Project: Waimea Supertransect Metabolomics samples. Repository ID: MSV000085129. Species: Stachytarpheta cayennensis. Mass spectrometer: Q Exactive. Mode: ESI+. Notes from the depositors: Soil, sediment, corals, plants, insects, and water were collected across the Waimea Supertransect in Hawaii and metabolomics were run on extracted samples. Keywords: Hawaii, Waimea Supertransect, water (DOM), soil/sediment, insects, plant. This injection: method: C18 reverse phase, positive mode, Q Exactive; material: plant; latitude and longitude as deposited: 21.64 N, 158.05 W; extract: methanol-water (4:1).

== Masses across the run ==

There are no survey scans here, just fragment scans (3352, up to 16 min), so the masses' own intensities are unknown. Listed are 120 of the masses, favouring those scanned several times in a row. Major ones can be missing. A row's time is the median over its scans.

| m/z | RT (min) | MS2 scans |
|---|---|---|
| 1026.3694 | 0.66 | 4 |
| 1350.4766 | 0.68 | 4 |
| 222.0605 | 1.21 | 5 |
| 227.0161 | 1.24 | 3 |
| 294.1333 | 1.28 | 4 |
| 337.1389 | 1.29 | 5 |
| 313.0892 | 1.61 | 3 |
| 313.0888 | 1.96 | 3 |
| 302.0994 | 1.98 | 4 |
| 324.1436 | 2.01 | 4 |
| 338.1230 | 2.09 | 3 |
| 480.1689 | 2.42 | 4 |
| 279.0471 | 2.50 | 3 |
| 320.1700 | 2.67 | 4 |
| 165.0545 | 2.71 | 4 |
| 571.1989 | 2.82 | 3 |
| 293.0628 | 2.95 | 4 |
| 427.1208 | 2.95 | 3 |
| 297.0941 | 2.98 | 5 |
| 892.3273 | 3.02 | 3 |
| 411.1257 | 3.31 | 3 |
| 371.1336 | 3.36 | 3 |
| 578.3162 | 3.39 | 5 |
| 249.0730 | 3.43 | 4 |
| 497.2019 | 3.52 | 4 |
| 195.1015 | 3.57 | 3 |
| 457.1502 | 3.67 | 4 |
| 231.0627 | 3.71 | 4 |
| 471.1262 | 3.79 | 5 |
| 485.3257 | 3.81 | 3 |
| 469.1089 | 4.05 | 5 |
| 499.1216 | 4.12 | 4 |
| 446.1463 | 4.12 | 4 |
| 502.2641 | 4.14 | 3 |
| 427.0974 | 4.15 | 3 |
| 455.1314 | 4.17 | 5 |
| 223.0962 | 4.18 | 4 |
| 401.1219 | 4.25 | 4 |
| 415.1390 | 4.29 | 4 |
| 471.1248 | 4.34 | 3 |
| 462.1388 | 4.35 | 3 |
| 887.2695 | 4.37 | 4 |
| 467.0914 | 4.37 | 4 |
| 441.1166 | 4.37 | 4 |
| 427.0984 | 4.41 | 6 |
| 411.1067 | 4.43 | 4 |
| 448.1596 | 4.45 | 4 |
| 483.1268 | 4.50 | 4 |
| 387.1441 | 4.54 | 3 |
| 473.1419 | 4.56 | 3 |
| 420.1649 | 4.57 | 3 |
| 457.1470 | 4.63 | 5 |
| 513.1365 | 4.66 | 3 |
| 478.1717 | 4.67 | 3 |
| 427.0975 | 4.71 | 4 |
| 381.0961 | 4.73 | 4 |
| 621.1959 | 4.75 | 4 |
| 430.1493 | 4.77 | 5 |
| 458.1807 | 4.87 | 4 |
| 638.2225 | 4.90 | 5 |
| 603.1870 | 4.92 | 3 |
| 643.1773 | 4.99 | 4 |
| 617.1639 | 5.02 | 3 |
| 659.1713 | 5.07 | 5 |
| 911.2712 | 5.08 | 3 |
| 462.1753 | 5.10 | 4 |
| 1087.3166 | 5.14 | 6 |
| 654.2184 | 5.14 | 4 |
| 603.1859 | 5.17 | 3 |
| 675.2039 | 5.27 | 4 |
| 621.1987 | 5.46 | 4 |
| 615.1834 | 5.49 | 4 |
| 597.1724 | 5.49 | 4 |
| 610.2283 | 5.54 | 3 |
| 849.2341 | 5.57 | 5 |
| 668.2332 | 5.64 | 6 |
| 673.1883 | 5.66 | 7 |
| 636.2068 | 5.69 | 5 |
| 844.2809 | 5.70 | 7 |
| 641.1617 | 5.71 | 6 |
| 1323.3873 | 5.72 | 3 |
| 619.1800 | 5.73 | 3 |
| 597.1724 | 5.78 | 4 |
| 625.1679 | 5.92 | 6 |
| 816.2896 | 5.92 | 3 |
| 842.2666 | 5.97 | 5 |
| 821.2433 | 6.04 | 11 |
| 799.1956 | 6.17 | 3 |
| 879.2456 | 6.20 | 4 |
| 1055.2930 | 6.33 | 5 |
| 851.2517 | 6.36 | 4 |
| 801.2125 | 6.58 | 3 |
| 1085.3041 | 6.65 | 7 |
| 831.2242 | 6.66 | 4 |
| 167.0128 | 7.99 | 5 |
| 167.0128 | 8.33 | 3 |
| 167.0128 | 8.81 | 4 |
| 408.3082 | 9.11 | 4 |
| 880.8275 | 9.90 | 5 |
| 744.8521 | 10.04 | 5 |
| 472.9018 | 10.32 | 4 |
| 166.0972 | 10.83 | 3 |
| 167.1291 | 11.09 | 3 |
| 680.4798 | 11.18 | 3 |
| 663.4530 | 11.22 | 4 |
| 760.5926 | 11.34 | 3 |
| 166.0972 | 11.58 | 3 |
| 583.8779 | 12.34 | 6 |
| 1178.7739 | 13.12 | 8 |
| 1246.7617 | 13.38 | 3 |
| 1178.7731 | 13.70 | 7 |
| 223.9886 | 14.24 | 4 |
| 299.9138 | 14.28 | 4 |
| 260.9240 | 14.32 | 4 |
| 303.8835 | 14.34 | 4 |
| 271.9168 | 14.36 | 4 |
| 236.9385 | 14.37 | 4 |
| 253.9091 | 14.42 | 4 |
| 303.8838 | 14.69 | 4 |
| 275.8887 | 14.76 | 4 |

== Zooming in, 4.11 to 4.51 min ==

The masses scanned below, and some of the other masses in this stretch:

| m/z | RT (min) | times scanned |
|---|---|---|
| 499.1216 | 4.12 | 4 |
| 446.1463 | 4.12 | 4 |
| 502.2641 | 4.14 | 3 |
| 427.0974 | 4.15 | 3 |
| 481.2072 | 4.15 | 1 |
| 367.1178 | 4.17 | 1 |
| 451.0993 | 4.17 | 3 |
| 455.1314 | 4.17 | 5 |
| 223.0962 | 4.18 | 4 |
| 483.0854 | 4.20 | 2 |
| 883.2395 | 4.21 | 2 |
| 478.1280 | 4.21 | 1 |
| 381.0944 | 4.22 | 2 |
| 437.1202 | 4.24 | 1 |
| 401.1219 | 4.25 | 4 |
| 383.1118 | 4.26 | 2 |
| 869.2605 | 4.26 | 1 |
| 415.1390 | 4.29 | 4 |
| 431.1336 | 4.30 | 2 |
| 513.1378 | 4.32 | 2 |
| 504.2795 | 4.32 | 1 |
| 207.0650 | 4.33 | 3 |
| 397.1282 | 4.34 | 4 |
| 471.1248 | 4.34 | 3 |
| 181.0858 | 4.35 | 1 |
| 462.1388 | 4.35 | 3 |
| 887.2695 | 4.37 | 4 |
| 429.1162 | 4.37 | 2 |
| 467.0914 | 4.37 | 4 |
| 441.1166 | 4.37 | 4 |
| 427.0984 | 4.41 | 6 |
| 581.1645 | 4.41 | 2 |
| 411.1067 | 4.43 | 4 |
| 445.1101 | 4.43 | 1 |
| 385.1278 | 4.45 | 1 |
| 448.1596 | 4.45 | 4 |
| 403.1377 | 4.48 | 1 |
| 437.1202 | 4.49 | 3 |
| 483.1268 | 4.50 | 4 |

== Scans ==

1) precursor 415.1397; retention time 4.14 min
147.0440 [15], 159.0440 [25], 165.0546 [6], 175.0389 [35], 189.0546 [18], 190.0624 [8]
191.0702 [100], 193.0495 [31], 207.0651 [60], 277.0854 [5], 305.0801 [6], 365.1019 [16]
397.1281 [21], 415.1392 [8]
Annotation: Ion formula C22H23O8+; adduct and structure open.
Fragment ions:
  147.0440 C9H7O2+
  159.0440 C10H7O2+
  165.0546 C9H9O3+
  175.0389 C10H7O3+
  189.0546 C11H9O3+
  191.0702 C11H11O3+
  193.0495 C10H9O4+
  207.0651 C11H11O4+
  365.1019 C21H17O6+
  397.1281 C22H21O7+
  415.1392 C22H23O8+ precursor

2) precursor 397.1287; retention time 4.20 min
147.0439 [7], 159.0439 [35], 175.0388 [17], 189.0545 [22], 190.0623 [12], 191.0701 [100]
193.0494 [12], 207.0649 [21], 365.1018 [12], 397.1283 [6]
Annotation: Ion formula C22H21O7+; adduct and structure open.
Candidates for C22H20O7 [M+H]+, with the chance of each:
  Preussomerin YT2, COC1CCC23Oc4cccc5c4C(Oc4ccc(O)c1c42)(O3)C(OC)CC5=O (0.14)
  COC(=O)C1=COC2OC3C(=Cc4ccc(C)c(OC)c4)C(=O)OC34C=CC1C24 (0.03)
  none of these (0.83)
Fragment ions:
  147.0439 C9H7O2+
  159.0439 C10H7O2+
  175.0388 C10H7O3+
  189.0545 C11H9O3+
  190.0623 C11H10O3+•
  191.0701 C11H11O3+
  193.0494 C10H9O4+
  207.0649 C11H11O4+
  365.1018 C21H17O6+
  397.1283 C22H21O7+ precursor

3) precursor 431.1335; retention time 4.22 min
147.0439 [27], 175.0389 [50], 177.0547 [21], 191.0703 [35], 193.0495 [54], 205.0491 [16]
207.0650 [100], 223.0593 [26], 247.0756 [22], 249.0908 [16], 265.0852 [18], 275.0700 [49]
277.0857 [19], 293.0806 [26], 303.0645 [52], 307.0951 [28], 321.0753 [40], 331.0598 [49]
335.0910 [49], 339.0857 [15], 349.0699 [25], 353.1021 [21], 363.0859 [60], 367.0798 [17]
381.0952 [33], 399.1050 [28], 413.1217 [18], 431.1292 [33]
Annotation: Tentative composition C22H23O9+.
Fragment ions:
  147.0439 C9H7O2+
  175.0389 C10H7O3+
  177.0547 C10H9O3+
  191.0703 C11H11O3+
  193.0495 C10H9O4+
  205.0491 C11H9O4+
  207.0650 C11H11O4+
  247.0756 C17H11O2+
  249.0908 C17H13O2+
  277.0857 C18H13O3+
  293.0806 C18H13O4+
  321.0753 C19H13O5+
  331.0598 C20H11O5+
  335.0910 C20H15O5+
  339.0857 C19H15O6+
  353.1021 C20H17O6+
  363.0859 C21H15O6+

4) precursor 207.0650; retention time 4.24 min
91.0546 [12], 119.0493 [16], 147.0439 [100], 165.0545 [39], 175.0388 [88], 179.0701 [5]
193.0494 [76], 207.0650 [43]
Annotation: Ion formula C11H11O4+; adduct and structure open.
Fragment ions:
  91.0546 C7H7+
  119.0493 C8H7O+
  147.0439 C9H7O2+
  165.0545 C9H9O3+
  175.0388 C10H7O3+
  179.0701 C10H11O3+
  193.0494 C10H9O4+
  207.0650 C11H11O4+ precursor

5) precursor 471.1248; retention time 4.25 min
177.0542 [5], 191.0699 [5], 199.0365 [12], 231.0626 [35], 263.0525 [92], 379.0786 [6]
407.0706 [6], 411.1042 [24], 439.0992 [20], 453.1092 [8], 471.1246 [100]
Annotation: Mass differences fit CH4O to 439.0992, C2H4O2 to 411.1042. Formula: undetermined. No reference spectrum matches.

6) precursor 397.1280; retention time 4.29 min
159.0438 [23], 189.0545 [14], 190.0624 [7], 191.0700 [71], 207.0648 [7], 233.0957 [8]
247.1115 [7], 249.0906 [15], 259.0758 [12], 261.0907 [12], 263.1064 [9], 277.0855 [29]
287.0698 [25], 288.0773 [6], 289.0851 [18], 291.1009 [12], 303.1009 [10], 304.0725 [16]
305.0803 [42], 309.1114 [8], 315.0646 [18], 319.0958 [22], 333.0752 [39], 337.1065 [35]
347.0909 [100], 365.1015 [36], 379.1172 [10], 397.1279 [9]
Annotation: Ion formula C22H21O7+; adduct and structure open.
Fragment ions:
  159.0438 C10H7O2+
  189.0545 C11H9O3+
  191.0700 C11H11O3+
  207.0648 C11H11O4+
  233.0957 C17H13O+
  247.1115 C18H15O+
  249.0906 C17H13O2+
  259.0758 C18H11O2+
  261.0907 C18H13O2+
  263.1064 C18H15O2+
  277.0855 C18H13O3+
  287.0698 C19H11O3+
  304.0725 C19H12O4+•
  333.0752 C20H13O5+
  337.1065 C20H17O5+
  347.0909 C21H15O5+
  365.1015 C21H17O6+
  379.1172 C22H19O6+
  397.1279 C22H21O7+ precursor

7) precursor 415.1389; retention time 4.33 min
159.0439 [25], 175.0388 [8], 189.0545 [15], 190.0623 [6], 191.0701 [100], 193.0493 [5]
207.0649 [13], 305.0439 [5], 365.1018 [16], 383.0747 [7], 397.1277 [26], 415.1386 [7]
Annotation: Ion formula C22H23O8+; adduct and structure open.
Fragment ions:
  159.0439 C10H7O2+
  175.0388 C10H7O3+
  189.0545 C11H9O3+
  191.0701 C11H11O3+
  193.0493 C10H9O4+
  207.0649 C11H11O4+
  365.1018 C21H17O6+
  397.1277 C22H21O7+
  415.1386 C22H23O8+ precursor

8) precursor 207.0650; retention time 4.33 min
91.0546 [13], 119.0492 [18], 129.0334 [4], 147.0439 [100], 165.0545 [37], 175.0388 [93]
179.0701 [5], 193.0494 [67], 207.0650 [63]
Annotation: Ion formula C11H11O4+; adduct and structure open.
Fragment ions:
  91.0546 C7H7+
  119.0492 C8H7O+
  129.0334 C9H5O+
  147.0439 C9H7O2+
  165.0545 C9H9O3+
  175.0388 C10H7O3+
  179.0701 C10H11O3+
  193.0494 C10H9O4+
  207.0650 C11H11O4+ precursor

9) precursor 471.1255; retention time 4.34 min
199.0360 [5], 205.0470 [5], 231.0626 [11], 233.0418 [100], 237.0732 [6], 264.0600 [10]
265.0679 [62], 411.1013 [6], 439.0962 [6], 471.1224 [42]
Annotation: Tentative composition C22H24NaO10+. Another ion of the same compound would help confirm this.
Fragment ions:
  199.0360 C10H8NaO3+
  205.0470 C9H10NaO4+
  231.0626 C11H12NaO4+
  233.0418 C10H10NaO5+
  237.0732 C10H14NaO5+
  264.0600 C11H13NaO6+•
  265.0679 C11H14NaO6+
  471.1224 C22H24NaO10+ precursor

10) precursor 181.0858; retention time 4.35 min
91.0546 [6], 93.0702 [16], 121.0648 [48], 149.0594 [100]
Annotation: Ion formula C10H13O3+; adduct and structure open.
Fragment ions:
  91.0546 C7H7+
  93.0702 C7H9+
  121.0648 C8H9O+
  149.0594 C9H9O2+

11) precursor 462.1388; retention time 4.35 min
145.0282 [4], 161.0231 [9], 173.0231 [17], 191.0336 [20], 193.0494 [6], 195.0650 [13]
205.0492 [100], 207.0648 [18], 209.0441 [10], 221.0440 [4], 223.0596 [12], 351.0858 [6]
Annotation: Reads as metal adduct ion.

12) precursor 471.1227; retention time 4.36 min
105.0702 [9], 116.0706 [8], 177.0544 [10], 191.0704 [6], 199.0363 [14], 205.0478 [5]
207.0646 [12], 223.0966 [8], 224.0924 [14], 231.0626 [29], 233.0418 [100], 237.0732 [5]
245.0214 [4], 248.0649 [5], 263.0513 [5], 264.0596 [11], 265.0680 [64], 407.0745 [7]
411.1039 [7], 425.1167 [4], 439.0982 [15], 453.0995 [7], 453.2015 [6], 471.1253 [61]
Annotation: Mass differences fit CH4O to 439.0982. Low-mass fragments fit 116.0706 C5H10NO2+, 105.0702 C8H9+. Formula: undetermined. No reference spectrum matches.

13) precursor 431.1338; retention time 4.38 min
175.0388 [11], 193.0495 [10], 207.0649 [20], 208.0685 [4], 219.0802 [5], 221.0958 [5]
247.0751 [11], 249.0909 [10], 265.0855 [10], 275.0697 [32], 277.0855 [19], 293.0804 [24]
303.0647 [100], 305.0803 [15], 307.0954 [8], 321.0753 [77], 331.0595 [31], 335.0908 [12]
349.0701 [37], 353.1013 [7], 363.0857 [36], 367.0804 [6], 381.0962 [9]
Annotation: Likely formula C22H22O9 ([M+H]+, ion C22H23O9+).
Fragment ions:
  175.0388 C10H7O3+
  193.0495 C10H9O4+
  207.0649 C11H11O4+
  219.0802 C16H11O+
  221.0958 C16H13O+
  247.0751 C17H11O2+
  249.0909 C17H13O2+
  265.0855 C17H13O3+
  277.0855 C18H13O3+
  293.0804 C18H13O4+
  303.0647 C19H11O4+
  305.0803 C19H13O4+
  321.0753 C19H13O5+
  331.0595 C20H11O5+
  349.0701 C20H13O6+
  353.1013 C20H17O6+
  363.0857 C21H15O6+
  381.0962 C21H17O7+

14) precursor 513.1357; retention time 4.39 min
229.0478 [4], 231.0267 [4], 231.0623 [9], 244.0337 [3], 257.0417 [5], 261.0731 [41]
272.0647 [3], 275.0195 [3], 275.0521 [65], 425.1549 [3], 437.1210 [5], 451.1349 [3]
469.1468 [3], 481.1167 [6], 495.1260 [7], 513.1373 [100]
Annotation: Likely formula C24H26O11 ([M+Na]+, ion C24H26NaO11+).
Fragment ions:
  229.0478 C11H10NaO4+
  231.0267 C10H8NaO5+
  231.0623 C11H12NaO4+
  257.0417 C12H10NaO5+
  261.0731 C12H14NaO5+
  275.0195 C13H7O7+
  275.0521 C12H12NaO6+
  437.1210 C22H22NaO8+
  469.1468 C23H26NaO9+
  495.1260 C24H24NaO10+
  513.1373 C24H26NaO11+ precursor

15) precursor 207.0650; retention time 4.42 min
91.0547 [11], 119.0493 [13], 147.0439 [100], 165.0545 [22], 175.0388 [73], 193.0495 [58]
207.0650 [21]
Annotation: Ion formula C11H11O4+; adduct and structure open.
Fragment ions:
  91.0547 C7H7+
  119.0493 C8H7O+
  147.0439 C9H7O2+
  165.0545 C9H9O3+
  175.0388 C10H7O3+
  193.0495 C10H9O4+
  207.0650 C11H11O4+ precursor

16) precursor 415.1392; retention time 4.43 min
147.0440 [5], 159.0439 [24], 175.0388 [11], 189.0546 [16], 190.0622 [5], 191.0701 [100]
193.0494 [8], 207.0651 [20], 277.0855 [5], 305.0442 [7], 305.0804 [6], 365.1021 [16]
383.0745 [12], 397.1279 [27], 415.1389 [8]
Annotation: Ion formula C22H23O8+; adduct and structure open.
Fragment ions:
  147.0440 C9H7O2+
  159.0439 C10H7O2+
  175.0388 C10H7O3+
  189.0546 C11H9O3+
  191.0701 C11H11O3+
  193.0494 C10H9O4+
  207.0651 C11H11O4+
  277.0855 C18H13O3+
  305.0804 C19H13O4+
  365.1021 C21H17O6+
  397.1279 C22H21O7+
  415.1389 C22H23O8+ precursor

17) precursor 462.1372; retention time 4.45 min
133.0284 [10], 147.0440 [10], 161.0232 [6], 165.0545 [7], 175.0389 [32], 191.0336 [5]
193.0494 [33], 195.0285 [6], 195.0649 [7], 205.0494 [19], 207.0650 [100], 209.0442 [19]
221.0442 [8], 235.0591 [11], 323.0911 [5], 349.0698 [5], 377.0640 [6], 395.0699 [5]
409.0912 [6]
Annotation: Formula: undetermined. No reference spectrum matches.

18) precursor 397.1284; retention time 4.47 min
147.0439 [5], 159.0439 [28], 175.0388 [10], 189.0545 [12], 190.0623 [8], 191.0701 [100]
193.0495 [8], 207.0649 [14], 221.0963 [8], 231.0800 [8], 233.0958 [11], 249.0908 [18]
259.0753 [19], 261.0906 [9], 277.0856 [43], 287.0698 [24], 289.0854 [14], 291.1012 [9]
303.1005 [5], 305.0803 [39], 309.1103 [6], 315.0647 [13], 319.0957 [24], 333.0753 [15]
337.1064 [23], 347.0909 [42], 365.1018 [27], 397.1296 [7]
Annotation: Ion formula C22H21O7+; adduct and structure open.
Fragment ions:
  147.0439 C9H7O2+
  159.0439 C10H7O2+
  175.0388 C10H7O3+
  189.0545 C11H9O3+
  191.0701 C11H11O3+
  193.0495 C10H9O4+
  207.0649 C11H11O4+
  221.0963 C16H13O+
  231.0800 C17H11O+
  233.0958 C17H13O+
  249.0908 C17H13O2+
  259.0753 C18H11O2+
  261.0906 C18H13O2+
  277.0856 C18H13O3+
  287.0698 C19H11O3+
  291.1012 C19H15O3+
  305.0803 C19H13O4+
  315.0647 C20H11O4+
  333.0753 C20H13O5+
  347.0909 C21H15O5+
  365.1018 C21H17O6+
  397.1296 C22H21O7+ precursor

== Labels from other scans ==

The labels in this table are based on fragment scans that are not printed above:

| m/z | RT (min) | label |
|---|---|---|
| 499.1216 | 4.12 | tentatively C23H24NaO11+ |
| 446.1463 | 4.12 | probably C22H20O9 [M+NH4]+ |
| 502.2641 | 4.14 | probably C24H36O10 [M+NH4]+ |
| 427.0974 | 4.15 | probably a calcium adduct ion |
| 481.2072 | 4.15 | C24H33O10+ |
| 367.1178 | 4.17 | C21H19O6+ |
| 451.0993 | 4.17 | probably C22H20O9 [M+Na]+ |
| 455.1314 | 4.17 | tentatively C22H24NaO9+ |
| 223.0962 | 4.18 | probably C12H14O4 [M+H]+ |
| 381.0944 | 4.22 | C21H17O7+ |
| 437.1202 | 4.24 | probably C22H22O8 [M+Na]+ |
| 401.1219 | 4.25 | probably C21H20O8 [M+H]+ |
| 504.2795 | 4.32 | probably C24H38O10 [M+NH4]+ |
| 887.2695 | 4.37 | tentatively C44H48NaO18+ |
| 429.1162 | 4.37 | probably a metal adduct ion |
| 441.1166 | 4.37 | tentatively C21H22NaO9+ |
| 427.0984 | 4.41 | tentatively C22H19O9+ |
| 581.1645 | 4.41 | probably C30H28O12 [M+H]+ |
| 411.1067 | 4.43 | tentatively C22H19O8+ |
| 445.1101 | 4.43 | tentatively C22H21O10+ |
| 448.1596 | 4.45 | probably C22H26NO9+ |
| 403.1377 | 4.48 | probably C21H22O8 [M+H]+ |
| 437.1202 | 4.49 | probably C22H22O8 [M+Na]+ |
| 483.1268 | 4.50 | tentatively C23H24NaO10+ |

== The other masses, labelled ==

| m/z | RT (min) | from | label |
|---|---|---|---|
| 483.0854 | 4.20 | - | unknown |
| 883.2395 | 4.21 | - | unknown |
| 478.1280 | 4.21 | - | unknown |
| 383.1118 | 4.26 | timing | probably [M+H-H2O]+ of the molecule that gives 401.1219 (C21H20O8) |
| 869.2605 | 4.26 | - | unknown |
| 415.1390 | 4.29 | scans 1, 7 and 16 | C22H23O8+ |
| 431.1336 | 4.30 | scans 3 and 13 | probably C22H22O9 [M+H]+ |
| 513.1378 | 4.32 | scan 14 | probably C24H26O11 [M+Na]+ |
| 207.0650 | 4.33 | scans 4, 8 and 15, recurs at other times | C11H11O4+ (perhaps background, or a peak's tail) |
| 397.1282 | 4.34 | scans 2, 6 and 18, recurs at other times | C22H21O7+ (perhaps background, or a peak's tail) |
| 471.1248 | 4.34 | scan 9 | tentatively C22H24NaO10+ |
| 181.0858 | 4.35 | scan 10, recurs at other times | C10H13O3+ (perhaps background, or a peak's tail) |
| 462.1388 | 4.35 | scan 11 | probably a metal adduct ion |
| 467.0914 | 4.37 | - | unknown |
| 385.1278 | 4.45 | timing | probably [M+H-H2O]+ of the molecule that gives 403.1377 (C21H22O8) |

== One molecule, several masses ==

- At 4.25 min, 2 masses probably come from one molecule, C21H20O8: 401.1219 [M+H]+ and 383.1118 [M+H-H2O]+.
- At 4.48 min, 2 masses probably come from one molecule, C21H22O8: 403.1377 [M+H]+ and 385.1278 [M+H-H2O]+.